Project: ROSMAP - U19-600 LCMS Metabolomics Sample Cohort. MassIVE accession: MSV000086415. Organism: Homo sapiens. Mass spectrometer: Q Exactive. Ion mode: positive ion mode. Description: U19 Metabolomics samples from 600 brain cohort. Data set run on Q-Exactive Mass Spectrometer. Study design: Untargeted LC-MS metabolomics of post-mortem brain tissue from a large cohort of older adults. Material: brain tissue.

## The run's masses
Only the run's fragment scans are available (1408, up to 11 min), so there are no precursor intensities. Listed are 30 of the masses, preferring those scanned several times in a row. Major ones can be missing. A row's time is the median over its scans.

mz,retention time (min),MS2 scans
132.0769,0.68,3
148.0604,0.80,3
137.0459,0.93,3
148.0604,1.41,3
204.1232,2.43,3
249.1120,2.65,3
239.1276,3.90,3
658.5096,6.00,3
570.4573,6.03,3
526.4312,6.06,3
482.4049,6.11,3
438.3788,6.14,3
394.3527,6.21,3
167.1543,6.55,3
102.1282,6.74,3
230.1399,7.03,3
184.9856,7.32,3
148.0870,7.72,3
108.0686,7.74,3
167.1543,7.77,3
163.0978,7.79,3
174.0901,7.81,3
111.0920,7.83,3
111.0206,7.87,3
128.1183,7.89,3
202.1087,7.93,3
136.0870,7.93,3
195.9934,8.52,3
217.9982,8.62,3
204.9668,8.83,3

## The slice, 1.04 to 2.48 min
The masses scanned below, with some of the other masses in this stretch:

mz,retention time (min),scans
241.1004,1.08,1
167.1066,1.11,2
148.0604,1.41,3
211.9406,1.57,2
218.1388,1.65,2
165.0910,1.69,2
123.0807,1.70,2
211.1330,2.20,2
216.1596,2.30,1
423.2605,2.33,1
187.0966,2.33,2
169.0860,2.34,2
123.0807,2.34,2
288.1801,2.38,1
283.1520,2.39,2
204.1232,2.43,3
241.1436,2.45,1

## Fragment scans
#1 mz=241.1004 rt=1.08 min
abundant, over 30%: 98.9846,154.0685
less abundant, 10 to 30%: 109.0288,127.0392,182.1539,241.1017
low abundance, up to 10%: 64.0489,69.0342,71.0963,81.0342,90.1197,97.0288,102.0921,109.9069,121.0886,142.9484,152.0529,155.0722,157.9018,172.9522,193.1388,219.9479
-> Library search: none. No formula scored well. Fragments with one fitting formula: 109.0288 C6H5O2+.

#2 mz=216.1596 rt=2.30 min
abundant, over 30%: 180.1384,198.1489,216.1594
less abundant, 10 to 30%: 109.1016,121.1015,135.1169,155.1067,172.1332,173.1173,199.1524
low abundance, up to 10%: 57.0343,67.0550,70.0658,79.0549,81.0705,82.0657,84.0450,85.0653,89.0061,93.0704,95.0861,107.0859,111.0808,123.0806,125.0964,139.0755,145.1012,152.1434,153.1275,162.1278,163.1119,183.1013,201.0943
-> C11H22NO3+; most likely C11H21NO3 as [M+H]+. No structure assigned. (p = 0.89).
Assigned peaks:
- 216.1594 C11H22NO3+ (precursor)
- 198.1489 C11H20NO2+ (loss of H2O)
- 180.1384 C11H18NO+ (loss of 2 H2O)
- 173.1173 C9H17O3+ (loss of C2H5N)
- 172.1332 C9H18NO2+ (loss of C2H4O)
- 163.1119 C11H15O+ (loss of 2 H2O + NH3)
- 162.1278 C11H16N+ (loss of 3 H2O)
- 155.1067 C9H15O2+ (loss of C2H7NO)
- 153.1275 C10H17O+ (loss of CH5NO2)
- 152.1434 C10H18N+ (loss of CH2O2 + H2O)
- 145.1012 C11H13+
- 139.0755 C8H11O2+
- 135.1169 C10H15+
- 125.0964 C8H13O+ (loss of C3H9NO2)
- 123.0806 C8H11O+
- 121.1015 C9H13+
- 111.0808 C7H11O+
- 109.1016 C8H13+
- 107.0859 C8H11+
- 95.0861 C7H11+
- 93.0704 C7H9+
- 85.0653 C5H9O+
- 84.0450 C4H6NO+
- 82.0657 C5H8N+
- 81.0705 C6H9+
- 79.0549 C6H7+
- 70.0658 C4H8N+
- 67.0550 C5H7+
- 57.0343 C3H5O+

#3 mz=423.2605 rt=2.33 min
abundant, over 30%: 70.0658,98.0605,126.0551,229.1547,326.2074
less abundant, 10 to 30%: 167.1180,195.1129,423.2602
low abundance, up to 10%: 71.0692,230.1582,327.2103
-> C21H35N4O5+; most likely C21H34N4O5 as [M+H]+. No structure assigned. (p = 1.00).
Ranked candidates for C21H34N4O5 [M+H]+:
- CC(C)CC(NC(=O)C1CCCN1C(=O)C1CCCN1C(=O)C1CCCN1)C(=O)O (in silico) 9%
- CCC(C)C(NC(=O)C1CCCN1C(=O)C1CCCN1C(=O)C1CCCN1)C(=O)O (in silico) 9%
- other 82%
Assigned peaks:
- 423.2602 C21H35N4O5+ (precursor)
- 326.2074 C16H28N3O4+ (loss of C5H7NO)
- 229.1547 C11H21N2O3+
- 195.1129 C10H15N2O2+
- 167.1180 C9H15N2O+
- 126.0551 C6H8NO2+
- 98.0605 C5H8NO+
- 70.0658 C4H8N+

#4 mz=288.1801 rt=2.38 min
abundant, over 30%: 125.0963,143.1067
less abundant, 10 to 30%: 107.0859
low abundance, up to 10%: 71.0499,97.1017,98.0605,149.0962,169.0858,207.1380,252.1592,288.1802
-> Ion formula C14H26NO5+; adduct and structure open. (p = 0.97).
Assigned peaks:
- 288.1802 C14H26NO5+ (precursor)
- 252.1592 C14H22NO3+ (loss of 2 H2O)
- 207.1380 C13H19O2+
- 169.0858 C9H13O3+
- 149.0962 C10H13O+
- 143.1067 C8H15O2+
- 125.0963 C8H13O+
- 107.0859 C8H11+
- 98.0605 C5H8NO+
- 97.1017 C7H13+
- 71.0499 C4H7O+

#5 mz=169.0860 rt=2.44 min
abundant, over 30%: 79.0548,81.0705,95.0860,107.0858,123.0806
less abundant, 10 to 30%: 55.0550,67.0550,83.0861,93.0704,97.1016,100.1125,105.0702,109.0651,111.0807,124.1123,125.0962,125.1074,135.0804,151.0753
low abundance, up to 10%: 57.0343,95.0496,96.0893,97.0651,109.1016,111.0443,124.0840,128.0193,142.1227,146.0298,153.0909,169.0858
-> Ion formula C9H13O3+; adduct and structure open. (p = 1.00).
Assigned peaks:
- 169.0858 C9H13O3+ (precursor)
- 151.0753 C9H11O2+ (loss of H2O)
- 125.0962 C8H13O+ (loss of CO2)
- 123.0806 C8H11O+ (loss of CH2O2)
- 111.0807 C7H11O+ (loss of C2H2O2)
- 111.0443 C6H7O2+ (loss of C3H6O)
- 109.0651 C7H9O+ (loss of C2H4O2)
- 107.0858 C8H11+ (loss of CH2O3)
- 105.0702 C8H9+ (loss of CH2O2 + H2O)
- 97.1016 C7H13+ (loss of C2O3)
- 97.0651 C6H9O+ (loss of C3H4O2)
- 95.0860 C7H11+ (loss of C2H2O3)
- 95.0496 C6H7O+ (loss of C3H6O2)
- 93.0704 C7H9+ (loss of C2H4O3)
- 83.0861 C6H11+ (loss of C3H2O3)
- 81.0705 C6H9+ (loss of C3H4O3)
- 79.0548 C6H7+ (loss of C3H6O3)
- 67.0550 C5H7+
- 57.0343 C3H5O+
- 55.0550 C4H7+

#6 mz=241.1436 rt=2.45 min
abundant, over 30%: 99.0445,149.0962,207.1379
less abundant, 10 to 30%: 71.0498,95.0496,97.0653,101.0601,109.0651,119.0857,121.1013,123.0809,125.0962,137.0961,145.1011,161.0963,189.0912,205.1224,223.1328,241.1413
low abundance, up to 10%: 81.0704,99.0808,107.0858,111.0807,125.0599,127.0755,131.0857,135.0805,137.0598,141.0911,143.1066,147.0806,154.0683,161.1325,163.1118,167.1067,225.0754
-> C13H21O4+; most likely C13H20O4 as [M+H]+. No structure assigned. (p = 0.82).
Assigned peaks:
- 241.1413 C13H21O4+ (precursor)
- 223.1328 C13H19O3+ (loss of H2O)
- 205.1224 C13H17O2+ (loss of 2 H2O)
- 189.0912 C12H13O2+
- 167.1067 C10H15O2+ (loss of C3H6O2)
- 163.1118 C11H15O+ (loss of C2H6O3)
- 161.1325 C12H17+ (loss of CH4O4)
- 161.0963 C11H13O+
- 149.0962 C10H13O+ (loss of C3H8O3)
- 147.0806 C10H11O+
- 145.1011 C11H13+
- 143.1066 C8H15O2+ (loss of C5H6O2)
- 141.0911 C8H13O2+
- 137.0961 C9H13O+
- 137.0598 C8H9O2+
- 135.0805 C9H11O+
- 131.0857 C10H11+
- 127.0755 C7H11O2+
- 125.0962 C8H13O+
- 125.0599 C7H9O2+
- 123.0809 C8H11O+
- 121.1013 C9H13+
- 119.0857 C9H11+
- 111.0807 C7H11O+
- 109.0651 C7H9O+
- 107.0858 C8H11+
- 101.0601 C5H9O2+
- 99.0808 C6H11O+
- 99.0445 C5H7O2+
- 97.0653 C6H9O+
- 95.0496 C6H7O+
- 81.0704 C6H9+
- 71.0498 C4H7O+

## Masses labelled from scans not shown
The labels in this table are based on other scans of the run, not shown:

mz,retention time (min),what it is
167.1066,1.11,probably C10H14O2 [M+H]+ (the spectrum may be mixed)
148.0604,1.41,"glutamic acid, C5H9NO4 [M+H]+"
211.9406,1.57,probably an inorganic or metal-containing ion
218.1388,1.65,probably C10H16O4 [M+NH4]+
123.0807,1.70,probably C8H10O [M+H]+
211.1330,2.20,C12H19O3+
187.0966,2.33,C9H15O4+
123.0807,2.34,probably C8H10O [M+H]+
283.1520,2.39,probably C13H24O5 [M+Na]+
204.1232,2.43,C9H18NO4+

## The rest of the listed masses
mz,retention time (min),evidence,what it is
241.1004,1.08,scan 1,no label
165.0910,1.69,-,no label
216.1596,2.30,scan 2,probably C11H21NO3 [M+H]+
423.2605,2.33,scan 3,probably C21H34N4O5 [M+H]+
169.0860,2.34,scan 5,C9H13O3+
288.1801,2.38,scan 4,C14H26NO5+
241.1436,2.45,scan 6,probably C13H20O4 [M+H]+